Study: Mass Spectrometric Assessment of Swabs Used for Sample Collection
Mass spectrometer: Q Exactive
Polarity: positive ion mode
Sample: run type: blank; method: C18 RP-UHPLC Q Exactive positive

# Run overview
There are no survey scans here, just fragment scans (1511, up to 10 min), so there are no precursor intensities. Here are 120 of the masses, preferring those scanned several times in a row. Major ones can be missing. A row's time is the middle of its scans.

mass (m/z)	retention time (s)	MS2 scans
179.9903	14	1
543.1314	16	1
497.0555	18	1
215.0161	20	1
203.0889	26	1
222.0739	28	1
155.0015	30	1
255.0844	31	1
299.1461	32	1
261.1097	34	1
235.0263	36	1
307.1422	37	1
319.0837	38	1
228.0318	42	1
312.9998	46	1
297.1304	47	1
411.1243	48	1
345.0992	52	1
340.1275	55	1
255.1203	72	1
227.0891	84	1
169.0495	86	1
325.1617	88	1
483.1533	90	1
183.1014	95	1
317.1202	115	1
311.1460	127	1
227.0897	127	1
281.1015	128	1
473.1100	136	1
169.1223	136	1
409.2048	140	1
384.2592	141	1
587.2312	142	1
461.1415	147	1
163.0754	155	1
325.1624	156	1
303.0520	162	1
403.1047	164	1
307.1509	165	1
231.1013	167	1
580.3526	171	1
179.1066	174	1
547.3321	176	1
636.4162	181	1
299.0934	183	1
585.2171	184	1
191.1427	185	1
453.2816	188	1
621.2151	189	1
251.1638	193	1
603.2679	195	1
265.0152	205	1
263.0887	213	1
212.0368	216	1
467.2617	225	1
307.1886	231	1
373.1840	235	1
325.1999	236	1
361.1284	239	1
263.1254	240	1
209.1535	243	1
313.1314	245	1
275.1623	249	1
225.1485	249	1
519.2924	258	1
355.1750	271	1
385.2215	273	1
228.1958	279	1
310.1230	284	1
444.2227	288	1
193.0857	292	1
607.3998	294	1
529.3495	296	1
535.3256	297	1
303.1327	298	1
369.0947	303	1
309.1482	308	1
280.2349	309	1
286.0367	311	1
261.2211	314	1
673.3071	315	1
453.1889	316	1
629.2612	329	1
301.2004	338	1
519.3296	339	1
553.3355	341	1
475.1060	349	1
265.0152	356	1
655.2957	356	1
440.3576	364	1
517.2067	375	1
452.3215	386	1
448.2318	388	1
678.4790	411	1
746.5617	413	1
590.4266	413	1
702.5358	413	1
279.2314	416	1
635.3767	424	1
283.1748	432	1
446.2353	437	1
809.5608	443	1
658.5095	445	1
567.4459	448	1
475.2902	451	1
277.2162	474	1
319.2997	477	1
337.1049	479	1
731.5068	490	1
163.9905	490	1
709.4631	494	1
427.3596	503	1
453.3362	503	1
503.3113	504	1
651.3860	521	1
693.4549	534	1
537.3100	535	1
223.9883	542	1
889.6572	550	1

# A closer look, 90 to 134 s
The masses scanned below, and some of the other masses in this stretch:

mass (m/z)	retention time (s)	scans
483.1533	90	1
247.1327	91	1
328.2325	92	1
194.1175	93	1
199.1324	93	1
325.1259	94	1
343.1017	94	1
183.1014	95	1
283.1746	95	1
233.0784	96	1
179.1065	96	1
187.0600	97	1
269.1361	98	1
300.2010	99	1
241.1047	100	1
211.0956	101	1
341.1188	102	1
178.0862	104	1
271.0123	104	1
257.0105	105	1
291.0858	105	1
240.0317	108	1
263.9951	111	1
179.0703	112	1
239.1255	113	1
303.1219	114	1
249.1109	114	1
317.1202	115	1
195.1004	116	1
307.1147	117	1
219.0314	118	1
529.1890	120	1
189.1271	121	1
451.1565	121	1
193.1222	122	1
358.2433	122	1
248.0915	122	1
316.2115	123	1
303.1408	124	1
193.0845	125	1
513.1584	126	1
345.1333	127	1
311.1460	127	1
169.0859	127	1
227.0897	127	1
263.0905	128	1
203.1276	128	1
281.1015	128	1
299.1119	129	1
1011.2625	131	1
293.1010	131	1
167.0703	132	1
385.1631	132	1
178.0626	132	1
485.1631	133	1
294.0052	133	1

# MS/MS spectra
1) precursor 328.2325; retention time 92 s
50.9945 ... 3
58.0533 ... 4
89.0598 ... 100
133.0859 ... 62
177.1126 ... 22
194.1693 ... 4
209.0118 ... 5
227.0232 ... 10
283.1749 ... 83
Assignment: Tentatively CCOCCOCCOCCOCCOCCOCCO (C14H30O7, [M+NH4]+). Likely class: Organooxygen compounds.
Candidates for C14H30O7 [M+NH4]+, with the chance of each:
- CCOCCOCCOCCOCCOCCOCCO, p=62%
- not listed, p=38%
Annotated peaks:
- m/z 89.0598 C4H9O2+
- m/z 133.0859 C6H13O3+
- m/z 177.1126 C8H17O4+
- m/z 283.1749 C12H27O7+ loss of C2H7N

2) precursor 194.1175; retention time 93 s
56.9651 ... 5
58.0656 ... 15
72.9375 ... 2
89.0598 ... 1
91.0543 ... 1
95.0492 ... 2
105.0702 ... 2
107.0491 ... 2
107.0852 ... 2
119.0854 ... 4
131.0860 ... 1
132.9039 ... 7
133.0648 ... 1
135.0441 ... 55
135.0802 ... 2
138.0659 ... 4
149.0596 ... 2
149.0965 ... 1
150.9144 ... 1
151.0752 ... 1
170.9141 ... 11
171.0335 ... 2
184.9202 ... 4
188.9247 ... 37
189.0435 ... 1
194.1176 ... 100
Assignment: [M]+ of C11H16NO2; a weak lead is (4-carboxyphenyl)methyl-trimethylazanium, C[N+](C)(C)Cc1ccc(C(=O)O)cc1 or something close to it.
Candidates for C11H16NO2 [M]+, with the chance of each:
- (4-carboxyphenyl)methyl-trimethylazanium, C[N+](C)(C)Cc1ccc(C(=O)O)cc1, p=49%
- (3-carboxyphenyl)methyl-trimethylazanium, C[N+](C)(C)Cc1cccc(C(=O)O)c1, p=3%
- not listed, p=48%
Annotated peaks:
- m/z 58.0656 C3H8N+
- m/z 119.0854 C9H11+ loss of C2H5NO2
- m/z 135.0441 C8H7O2+ loss of C3H9N
- m/z 149.0596 C9H9O2+ loss of C2H7N
- m/z 194.1176 C11H16NO2+ precursor

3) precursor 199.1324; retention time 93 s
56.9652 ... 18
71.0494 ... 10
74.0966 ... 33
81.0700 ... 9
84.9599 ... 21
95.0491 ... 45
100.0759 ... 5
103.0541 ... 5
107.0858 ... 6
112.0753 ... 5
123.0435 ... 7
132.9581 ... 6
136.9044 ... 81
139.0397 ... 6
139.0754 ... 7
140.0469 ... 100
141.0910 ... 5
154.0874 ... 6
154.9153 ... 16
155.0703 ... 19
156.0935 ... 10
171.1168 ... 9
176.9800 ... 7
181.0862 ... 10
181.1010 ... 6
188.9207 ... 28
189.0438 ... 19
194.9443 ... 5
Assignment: Tentative composition C11H19O3+. Another ion of the same compound would help confirm this. Some main peaks are unassigned, so the spectrum may be mixed.

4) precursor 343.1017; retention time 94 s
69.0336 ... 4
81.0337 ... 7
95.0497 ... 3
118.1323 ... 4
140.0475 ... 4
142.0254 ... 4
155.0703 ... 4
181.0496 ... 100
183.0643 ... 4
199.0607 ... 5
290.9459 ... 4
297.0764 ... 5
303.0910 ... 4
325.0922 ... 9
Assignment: [M+H-H2O]+ of C15H20O10; a weak lead is COc1cc(C(=O)OCC2OC(O)C(O)C(O)C2O)cc(OC)c1O or something close to it. Likely class: Tannins.
Candidates for C15H20O10 [M+H-H2O]+, with the chance of each:
- COc1cc(C(=O)OCC2OC(O)C(O)C(O)C2O)cc(OC)c1O, p=34%
- Benzoic acid + 1O, 2MeO, O-Hex, COc1cc(C(=O)OC2OC(CO)C(O)C(O)C2O)cc(OC)c1O, p=5%
- not listed, p=61%
Annotated peaks:
- m/z 69.0336 C4H5O+
- m/z 81.0337 C5H5O+
- m/z 181.0496 C9H9O4+
- m/z 199.0607 C9H11O5+
- m/z 325.0922 C15H17O8+ loss of H2O

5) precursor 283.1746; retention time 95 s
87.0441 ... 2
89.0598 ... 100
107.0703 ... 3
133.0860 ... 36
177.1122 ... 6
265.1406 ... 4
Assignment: [M+H]+, C12H26O7, OCCOCCOCCOCCOCCOCCO, Hexaethylene glycol [level 2]. Compound class: Organic oxygen compounds / Organooxygen compounds.
Annotated peaks:
- m/z 87.0441 C4H7O2+
- m/z 89.0598 C4H9O2+
- m/z 133.0860 C6H13O3+
- m/z 177.1122 C8H17O4+

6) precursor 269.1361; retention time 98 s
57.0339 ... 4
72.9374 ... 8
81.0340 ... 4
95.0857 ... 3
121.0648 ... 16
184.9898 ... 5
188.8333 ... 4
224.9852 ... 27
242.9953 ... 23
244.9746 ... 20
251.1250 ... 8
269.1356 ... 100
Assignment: Tentative composition C12H22NaO5+.

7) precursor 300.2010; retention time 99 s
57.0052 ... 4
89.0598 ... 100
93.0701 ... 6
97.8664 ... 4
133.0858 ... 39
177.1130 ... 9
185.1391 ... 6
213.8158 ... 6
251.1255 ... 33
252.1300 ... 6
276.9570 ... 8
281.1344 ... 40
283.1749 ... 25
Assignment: Comes out with scan 5, and together they fit one molecule, C12H26O7, as [M+H]+ there and [M+NH4]+ here. [M+NH4]+ of C12H26O7, probably Hexaethylene glycol, OCCOCCOCCOCCOCCOCCO. Likely class: Organooxygen compounds. A better scan would help confirm this.
Candidates for C12H26O7 [M+NH4]+, with the chance of each:
- Hexaethylene glycol, OCCOCCOCCOCCOCCOCCO, p=87%
- not listed, p=13%
Annotated peaks:
- m/z 89.0598 C4H9O2+
- m/z 93.0701 C7H9+
- m/z 133.0858 C6H13O3+
- m/z 283.1749 C12H27O7+ loss of NH3

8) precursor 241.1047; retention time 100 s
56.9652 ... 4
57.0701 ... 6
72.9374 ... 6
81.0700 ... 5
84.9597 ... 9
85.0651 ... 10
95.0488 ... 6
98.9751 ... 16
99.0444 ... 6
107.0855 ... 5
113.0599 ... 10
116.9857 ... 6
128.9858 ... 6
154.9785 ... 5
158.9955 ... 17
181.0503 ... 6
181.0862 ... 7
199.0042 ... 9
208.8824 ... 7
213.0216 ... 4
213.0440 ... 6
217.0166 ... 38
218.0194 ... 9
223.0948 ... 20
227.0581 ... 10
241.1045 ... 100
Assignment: Precursor loses H2O to 223.0948. Low-mass fragments fit 113.0599 C6H9O2+, 99.0444 C5H7O2+, 85.0651 C5H9O+, 81.0700 C6H9+, 57.0701 C4H9+.

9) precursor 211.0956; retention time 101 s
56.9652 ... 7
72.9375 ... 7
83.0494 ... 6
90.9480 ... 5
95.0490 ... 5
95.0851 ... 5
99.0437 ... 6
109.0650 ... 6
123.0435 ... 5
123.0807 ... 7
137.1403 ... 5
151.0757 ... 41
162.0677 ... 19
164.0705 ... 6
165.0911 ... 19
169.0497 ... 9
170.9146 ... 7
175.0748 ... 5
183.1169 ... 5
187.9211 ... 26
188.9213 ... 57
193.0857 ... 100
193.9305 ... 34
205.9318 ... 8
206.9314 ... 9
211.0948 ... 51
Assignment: Precursor loses H2O to 193.0857, CH2O2 to 165.0911, C2H4O2 to 151.0757. Low-mass fragments fit 123.0807 C8H11O+, 109.0650 C7H9O+, 83.0494 C5H7O+.

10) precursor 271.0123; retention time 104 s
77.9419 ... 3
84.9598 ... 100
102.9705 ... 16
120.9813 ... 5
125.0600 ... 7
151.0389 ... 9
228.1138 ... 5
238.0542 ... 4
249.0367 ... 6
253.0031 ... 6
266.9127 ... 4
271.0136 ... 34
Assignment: Reads as inorganic or metal-containing ion.

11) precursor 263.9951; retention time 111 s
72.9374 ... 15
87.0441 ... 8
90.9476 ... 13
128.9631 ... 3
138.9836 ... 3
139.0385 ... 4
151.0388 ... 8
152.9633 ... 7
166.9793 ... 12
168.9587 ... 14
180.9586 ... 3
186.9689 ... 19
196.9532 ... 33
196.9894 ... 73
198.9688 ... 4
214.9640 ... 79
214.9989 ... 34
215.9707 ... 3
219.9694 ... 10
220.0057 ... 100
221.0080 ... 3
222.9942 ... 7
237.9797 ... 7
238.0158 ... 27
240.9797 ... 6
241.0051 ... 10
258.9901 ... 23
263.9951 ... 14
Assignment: Probably not a sample metabolite as such: iron adduct ion, FeC10H10NO4+.

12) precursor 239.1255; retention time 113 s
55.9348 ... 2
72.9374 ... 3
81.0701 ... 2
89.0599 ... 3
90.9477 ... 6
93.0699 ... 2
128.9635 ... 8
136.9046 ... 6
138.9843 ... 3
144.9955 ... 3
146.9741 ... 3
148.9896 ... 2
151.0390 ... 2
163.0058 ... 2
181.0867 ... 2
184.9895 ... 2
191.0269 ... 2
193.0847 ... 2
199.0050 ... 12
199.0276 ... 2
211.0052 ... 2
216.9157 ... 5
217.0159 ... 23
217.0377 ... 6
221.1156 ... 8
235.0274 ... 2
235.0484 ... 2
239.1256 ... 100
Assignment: Tentative composition C11H20NaO4+. A better scan would help confirm this.

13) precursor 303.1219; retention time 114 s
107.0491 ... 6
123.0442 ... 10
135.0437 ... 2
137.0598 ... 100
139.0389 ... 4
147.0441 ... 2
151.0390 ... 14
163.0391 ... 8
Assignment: C17H19O5+; most likely C17H18O5 as [M+H]+. No structure assigned.
Annotated peaks:
- m/z 107.0491 C7H7O+
- m/z 123.0442 C7H7O2+
- m/z 137.0598 C8H9O2+
- m/z 151.0390 C8H7O3+
- m/z 163.0391 C9H7O3+

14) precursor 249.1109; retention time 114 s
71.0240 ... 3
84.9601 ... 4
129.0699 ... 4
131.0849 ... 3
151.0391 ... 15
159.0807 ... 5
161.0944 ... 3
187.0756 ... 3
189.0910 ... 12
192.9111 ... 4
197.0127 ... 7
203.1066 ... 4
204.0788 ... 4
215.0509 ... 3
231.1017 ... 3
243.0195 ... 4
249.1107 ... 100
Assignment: Tentative composition C14H17O4+. A better scan would help confirm this.
Annotated peaks:
- m/z 129.0699 C10H9+
- m/z 131.0849 C10H11+
- m/z 151.0391 C8H7O3+ loss of C6H10O
- m/z 159.0807 C11H11O+ loss of C3H6O3
- m/z 187.0756 C12H11O2+ loss of C2H6O2
- m/z 189.0910 C12H13O2+ loss of C2H4O2
- m/z 203.1066 C13H15O2+ loss of CH2O2
- m/z 204.0788 C12H12O3+•
- m/z 231.1017 C14H15O3+ loss of H2O
- m/z 249.1107 C14H17O4+ precursor

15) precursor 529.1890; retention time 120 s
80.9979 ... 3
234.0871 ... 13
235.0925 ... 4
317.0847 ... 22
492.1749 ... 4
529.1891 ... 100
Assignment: Composition C22H34NaO13+; not identified further.
Candidates for C22H34O13 [M+Na]+, with the chance of each:
- COc1cc(CCCO)cc(OC)c1OC1OC(CO)C(O)C(OC2OCC(O)(OC)C2O)C1O (in silico), p=10%
- not listed, p=90%
Annotated peaks:
- m/z 80.9979 C4HO2+
- m/z 234.0871 C11H15NaO4+•
- m/z 317.0847 C11H18NaO9+
- m/z 529.1891 C22H34NaO13+ precursor

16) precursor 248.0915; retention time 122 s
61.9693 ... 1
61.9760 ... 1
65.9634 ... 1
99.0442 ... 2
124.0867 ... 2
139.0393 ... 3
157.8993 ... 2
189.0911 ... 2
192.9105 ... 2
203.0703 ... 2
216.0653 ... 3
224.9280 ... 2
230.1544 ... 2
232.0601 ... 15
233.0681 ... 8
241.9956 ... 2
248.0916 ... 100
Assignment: Composition C13H14NO4+; not identified further.
Candidates, with the chance of each:
- Visnagin, COc1c2ccoc2cc2oc(C)cc(=O)c12 as [M+NH4]+, p=13%
- 4-(aziridin-1-yl)-7,8-dimethoxychromen-2-one, COc1ccc2c(N3CC3)cc(=O)oc2c1OC as [M+H]+, p=5%
- not listed, p=82%
Annotated peaks:
- m/z 99.0442 C5H7O2+
- m/z 139.0393 C7H7O3+
- m/z 189.0911 C12H13O2+ loss of CHNO2
- m/z 203.0703 C12H11O3+ loss of CH3NO
- m/z 216.0653 C12H10NO3+ loss of CH4O
- m/z 232.0601 C12H10NO4+ loss of CH4
- m/z 233.0681 C12H11NO4+•
- m/z 248.0916 C13H14NO4+ precursor

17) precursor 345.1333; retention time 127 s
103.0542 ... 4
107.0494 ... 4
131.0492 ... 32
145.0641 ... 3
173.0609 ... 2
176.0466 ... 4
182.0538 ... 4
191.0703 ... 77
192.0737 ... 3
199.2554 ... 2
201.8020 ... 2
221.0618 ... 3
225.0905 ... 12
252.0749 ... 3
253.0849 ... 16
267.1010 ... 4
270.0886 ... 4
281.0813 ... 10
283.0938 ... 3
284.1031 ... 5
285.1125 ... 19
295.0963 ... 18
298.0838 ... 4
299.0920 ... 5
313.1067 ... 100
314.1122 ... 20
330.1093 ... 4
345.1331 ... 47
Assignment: Composition C19H21O6+; not identified further.
Annotated peaks:
- m/z 107.0494 C7H7O+
- m/z 131.0492 C9H7O+
- m/z 191.0703 C11H11O3+
- m/z 225.0905 C15H13O2+
- m/z 253.0849 C16H13O3+ loss of C3H8O3
- m/z 281.0813 C17H13O4+
- m/z 285.1125 C17H17O4+ loss of C2H4O2
- m/z 295.0963 C18H15O4+
- m/z 299.0920 C17H15O5+ loss of C2H6O
- m/z 313.1067 C18H17O5+ loss of CH4O
- m/z 345.1331 C19H21O6+ precursor

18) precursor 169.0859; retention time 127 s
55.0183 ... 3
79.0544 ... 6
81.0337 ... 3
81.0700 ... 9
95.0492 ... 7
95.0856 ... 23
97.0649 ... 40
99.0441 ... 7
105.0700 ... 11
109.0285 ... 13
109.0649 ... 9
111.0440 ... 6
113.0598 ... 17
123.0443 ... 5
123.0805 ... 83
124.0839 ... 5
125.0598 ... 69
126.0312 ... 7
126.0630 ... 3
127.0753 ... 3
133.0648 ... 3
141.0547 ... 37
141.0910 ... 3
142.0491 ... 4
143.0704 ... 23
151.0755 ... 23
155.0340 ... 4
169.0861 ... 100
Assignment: Composition C9H13O3+; not identified further.
Annotated peaks:
- m/z 79.0544 C6H7+ loss of C3H6O3
- m/z 81.0700 C6H9+ loss of C3H4O3
- m/z 95.0492 C6H7O+ loss of C3H6O2
- m/z 95.0856 C7H11+ loss of C2H2O3
- m/z 97.0649 C6H9O+ loss of C3H4O2
- m/z 99.0441 C5H7O2+ loss of C4H6O
- m/z 105.0700 C8H9+ loss of CH2O2 + H2O
- m/z 109.0285 C6H5O2+ loss of C3H8O
- m/z 109.0649 C7H9O+ loss of C2H4O2
- m/z 111.0440 C6H7O2+ loss of C3H6O
- m/z 113.0598 C6H9O2+ loss of C3H4O
- m/z 123.0443 C7H7O2+ loss of C2H6O
- m/z 123.0805 C8H11O+ loss of CH2O2
- m/z 125.0598 C7H9O2+ loss of C2H4O
- m/z 133.0648 C9H9O+ loss of 2 H2O
- m/z 141.0547 C7H9O3+ loss of C2H4
- m/z 143.0704 C7H11O3+ loss of C2H2
- m/z 151.0755 C9H11O2+ loss of H2O
- m/z 169.0861 C9H13O3+ precursor

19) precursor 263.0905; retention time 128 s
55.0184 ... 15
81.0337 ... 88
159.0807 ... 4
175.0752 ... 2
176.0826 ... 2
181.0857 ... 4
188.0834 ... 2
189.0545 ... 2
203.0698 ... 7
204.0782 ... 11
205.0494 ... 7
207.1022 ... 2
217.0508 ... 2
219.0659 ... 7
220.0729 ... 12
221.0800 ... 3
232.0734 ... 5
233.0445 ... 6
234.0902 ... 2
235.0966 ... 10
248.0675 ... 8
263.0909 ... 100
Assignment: Composition C14H15O5+; not identified further.
Annotated peaks:
- m/z 55.0184 C3H3O+
- m/z 81.0337 C5H5O+
- m/z 159.0807 C11H11O+
- m/z 181.0857 C10H13O3+ loss of C4H2O2
- m/z 203.0698 C12H11O3+ loss of C2H4O2
- m/z 204.0782 C12H12O3+•
- m/z 205.0494 C11H9O4+ loss of C3H6O
- m/z 219.0659 C12H11O4+ loss of C2H4O
- m/z 220.0729 C12H12O4+•
- m/z 233.0445 C12H9O5+ loss of C2H6
- m/z 235.0966 C13H15O4+ loss of CO
- m/z 263.0909 C14H15O5+ precursor

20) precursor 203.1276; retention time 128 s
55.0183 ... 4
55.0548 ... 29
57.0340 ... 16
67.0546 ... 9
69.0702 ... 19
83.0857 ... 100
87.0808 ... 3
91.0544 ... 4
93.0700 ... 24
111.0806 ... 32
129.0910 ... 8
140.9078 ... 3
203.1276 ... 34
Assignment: Composition C10H19O4+; not identified further.
Candidates, with the chance of each:
- O=C(CCCCCCO)OCC(O)CO as [M+H-H2O]+ (in silico), p=11%
- 2,3-dihydroxypropyl hept-4-enoate, CCC=CCCC(=O)OCC(O)CO as [M+H]+, p=4%
- not listed, p=85%
Annotated peaks:
- m/z 55.0548 C4H7+
- m/z 57.0340 C3H5O+
- m/z 67.0546 C5H7+
- m/z 69.0702 C5H9+
- m/z 83.0857 C6H11+
- m/z 91.0544 C7H7+
- m/z 93.0700 C7H9+
- m/z 111.0806 C7H11O+ loss of C3H8O3
- m/z 129.0910 C7H13O2+ loss of C3H6O2
- m/z 203.1276 C10H19O4+ precursor

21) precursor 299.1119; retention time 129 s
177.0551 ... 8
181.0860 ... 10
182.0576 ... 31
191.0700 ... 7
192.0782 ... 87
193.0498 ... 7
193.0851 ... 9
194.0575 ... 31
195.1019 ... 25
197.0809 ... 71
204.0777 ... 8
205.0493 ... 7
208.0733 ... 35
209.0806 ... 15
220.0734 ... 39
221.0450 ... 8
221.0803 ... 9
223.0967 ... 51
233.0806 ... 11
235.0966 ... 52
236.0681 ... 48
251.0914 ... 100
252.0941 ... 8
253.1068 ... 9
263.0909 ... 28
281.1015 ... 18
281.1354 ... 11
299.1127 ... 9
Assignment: Composition C14H19O7+; not identified further.
Annotated peaks:
- m/z 177.0551 C10H9O3+
- m/z 181.0860 C10H13O3+
- m/z 182.0576 C9H10O4+•
- m/z 191.0700 C11H11O3+
- m/z 192.0782 C11H12O3+•
- m/z 193.0498 C10H9O4+
- m/z 193.0851 C11H13O3+
- m/z 194.0575 C10H10O4+•
- m/z 195.1019 C11H15O3+
- m/z 197.0809 C10H13O4+
- m/z 205.0493 C11H9O4+
- m/z 208.0733 C11H12O4+•
- m/z 209.0806 C11H13O4+ loss of C3H6O3
- m/z 220.0734 C12H12O4+•
- m/z 221.0450 C11H9O5+
- m/z 221.0803 C12H13O4+ loss of C2H6O3
- m/z 223.0967 C12H15O4+ loss of C2H4O3
- m/z 233.0806 C13H13O4+
- m/z 235.0966 C13H15O4+ loss of CH2O2 + H2O
- m/z 236.0681 C12H12O5+•
- m/z 251.0914 C13H15O5+ loss of CH4O2
- m/z 253.1068 C13H17O5+ loss of CH2O2
- m/z 263.0909 C14H15O5+ loss of 2 H2O
- m/z 281.1015 C14H17O6+ loss of H2O
- m/z 299.1127 C14H19O7+ precursor

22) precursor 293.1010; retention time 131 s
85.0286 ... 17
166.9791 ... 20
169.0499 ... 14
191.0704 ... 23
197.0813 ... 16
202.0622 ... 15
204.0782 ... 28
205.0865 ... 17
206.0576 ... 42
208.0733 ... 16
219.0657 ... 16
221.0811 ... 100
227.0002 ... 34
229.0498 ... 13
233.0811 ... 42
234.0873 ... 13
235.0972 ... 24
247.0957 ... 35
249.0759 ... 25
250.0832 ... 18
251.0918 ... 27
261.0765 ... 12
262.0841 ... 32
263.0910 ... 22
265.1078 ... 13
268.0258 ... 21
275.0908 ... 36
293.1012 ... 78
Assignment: C15H17O6+ fits the precursor's mass; [M+H]+ of C15H16O6. Structure not assigned.
Annotated peaks:
- m/z 85.0286 C4H5O2+
- m/z 169.0499 C8H9O4+
- m/z 191.0704 C11H11O3+
- m/z 197.0813 C10H13O4+ loss of C5H4O2
- m/z 202.0622 C12H10O3+•
- m/z 204.0782 C12H12O3+•
- m/z 205.0865 C12H13O3+ loss of C3H4O3
- m/z 206.0576 C11H10O4+•
- m/z 208.0733 C11H12O4+•
- m/z 219.0657 C12H11O4+ loss of C3H6O2
- m/z 221.0811 C12H13O4+ loss of C3H4O2
- m/z 229.0498 C13H9O4+
- m/z 233.0811 C13H13O4+ loss of C2H4O2
- m/z 235.0972 C13H15O4+ loss of C2H2O2
- m/z 247.0957 C14H15O4+ loss of CH2O2
- m/z 249.0759 C13H13O5+ loss of C2H4O
- m/z 250.0832 C13H14O5+•
- m/z 251.0918 C13H15O5+ loss of C2H2O
- m/z 261.0765 C14H13O5+ loss of CH4O
- m/z 262.0841 C14H14O5+•
- m/z 263.0910 C14H15O5+ loss of CH2O
- m/z 265.1078 C14H17O5+ loss of CO
- m/z 275.0908 C15H15O5+ loss of H2O
- m/z 293.1012 C15H17O6+ precursor

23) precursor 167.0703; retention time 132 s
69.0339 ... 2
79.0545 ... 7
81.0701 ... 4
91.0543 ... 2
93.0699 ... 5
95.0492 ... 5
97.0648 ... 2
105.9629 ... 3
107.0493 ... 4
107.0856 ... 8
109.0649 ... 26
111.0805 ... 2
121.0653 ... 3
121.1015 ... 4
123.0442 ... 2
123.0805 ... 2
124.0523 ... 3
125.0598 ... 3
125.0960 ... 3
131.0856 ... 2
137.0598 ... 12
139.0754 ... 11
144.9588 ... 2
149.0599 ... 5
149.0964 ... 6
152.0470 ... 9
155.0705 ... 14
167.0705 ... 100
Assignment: Composition C9H11O3+; not identified further.
Annotated peaks:
- m/z 69.0339 C4H5O+ loss of C5H6O2
- m/z 79.0545 C6H7+ loss of C3H4O3
- m/z 81.0701 C6H9+ loss of C3H2O3
- m/z 91.0543 C7H7+ loss of C2H4O3
- m/z 93.0699 C7H9+ loss of C2H2O3
- m/z 95.0492 C6H7O+ loss of C3H4O2
- m/z 97.0648 C6H9O+ loss of C3H2O2
- m/z 107.0493 C7H7O+ loss of C2H4O2
- m/z 109.0649 C7H9O+ loss of C2H2O2
- m/z 111.0805 C7H11O+ loss of C2O2
- m/z 121.0653 C8H9O+ loss of CH2O2
- m/z 123.0442 C7H7O2+ loss of C2H4O
- m/z 123.0805 C8H11O+ loss of CO2
- m/z 124.0523 C7H8O2+•
- m/z 125.0598 C7H9O2+ loss of C2H2O
- m/z 137.0598 C8H9O2+ loss of CH2O
- m/z 139.0754 C8H11O2+ loss of CO
- m/z 149.0599 C9H9O2+ loss of H2O
- m/z 152.0470 C8H8O3+•
- m/z 167.0705 C9H11O3+ precursor

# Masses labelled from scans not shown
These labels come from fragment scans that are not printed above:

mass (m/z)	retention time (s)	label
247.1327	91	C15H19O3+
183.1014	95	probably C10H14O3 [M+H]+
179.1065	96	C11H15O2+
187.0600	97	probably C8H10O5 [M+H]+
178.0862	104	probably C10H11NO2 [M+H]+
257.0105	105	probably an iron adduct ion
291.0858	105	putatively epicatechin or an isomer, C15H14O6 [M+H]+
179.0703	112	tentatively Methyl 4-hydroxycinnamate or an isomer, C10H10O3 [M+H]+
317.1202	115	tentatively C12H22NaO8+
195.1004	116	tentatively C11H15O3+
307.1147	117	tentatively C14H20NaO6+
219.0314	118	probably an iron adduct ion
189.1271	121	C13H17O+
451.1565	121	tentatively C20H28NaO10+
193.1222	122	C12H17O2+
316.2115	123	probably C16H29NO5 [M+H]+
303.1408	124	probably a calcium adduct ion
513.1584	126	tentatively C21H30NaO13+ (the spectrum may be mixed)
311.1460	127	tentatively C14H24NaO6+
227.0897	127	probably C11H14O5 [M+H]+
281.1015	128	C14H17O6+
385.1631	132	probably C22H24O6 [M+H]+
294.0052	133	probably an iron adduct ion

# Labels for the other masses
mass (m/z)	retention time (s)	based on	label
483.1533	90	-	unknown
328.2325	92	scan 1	tentatively CCOCCOCCOCCOCCOCCOCCO, C14H30O7 [M+NH4]+, usually a lab contaminant
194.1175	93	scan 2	tentatively (4-carboxyphenyl)methyl-trimethylazanium or an isomer, C11H16NO2 [M]+, usually a lab contaminant
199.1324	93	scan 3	tentatively C11H19O3+ (the spectrum may be mixed)
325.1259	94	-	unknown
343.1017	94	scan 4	tentatively COc1cc(C(=O)OCC2OC(O)C(O)C(O)C2O)cc(OC)c1O or an isomer, C15H20O10 [M+H-H2O]+
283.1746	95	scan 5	putatively Hexaethylene glycol, C12H26O7 [M+H]+, usually a lab contaminant
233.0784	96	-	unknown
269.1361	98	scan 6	tentatively C12H22NaO5+
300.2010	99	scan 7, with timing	probably [M+NH4]+ of the molecule that gives 283.1746 (putatively Hexaethylene glycol), usually a lab contaminant
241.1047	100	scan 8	unknown
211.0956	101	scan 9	unknown
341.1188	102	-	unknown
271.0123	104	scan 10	probably an inorganic or metal-containing ion
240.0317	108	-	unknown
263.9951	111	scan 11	probably an iron adduct ion
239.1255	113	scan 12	tentatively C11H20NaO4+
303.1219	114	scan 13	probably C17H18O5 [M+H]+
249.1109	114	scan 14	tentatively C14H17O4+
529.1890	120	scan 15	C22H34NaO13+
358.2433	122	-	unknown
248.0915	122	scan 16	C13H14NO4+
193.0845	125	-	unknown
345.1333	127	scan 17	C19H21O6+
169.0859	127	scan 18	C9H13O3+
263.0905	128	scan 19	C14H15O5+
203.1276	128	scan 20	C10H19O4+
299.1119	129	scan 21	C14H19O7+
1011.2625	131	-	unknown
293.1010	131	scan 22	probably C15H16O6 [M+H]+
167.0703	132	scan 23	C9H11O3+
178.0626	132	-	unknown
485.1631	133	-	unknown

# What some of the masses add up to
- At 95 s, 2 masses probably come from one molecule, putatively Hexaethylene glycol (C12H26O7), usually a lab contaminant: 283.1746 [M+H]+ and 300.2010 [M+NH4]+.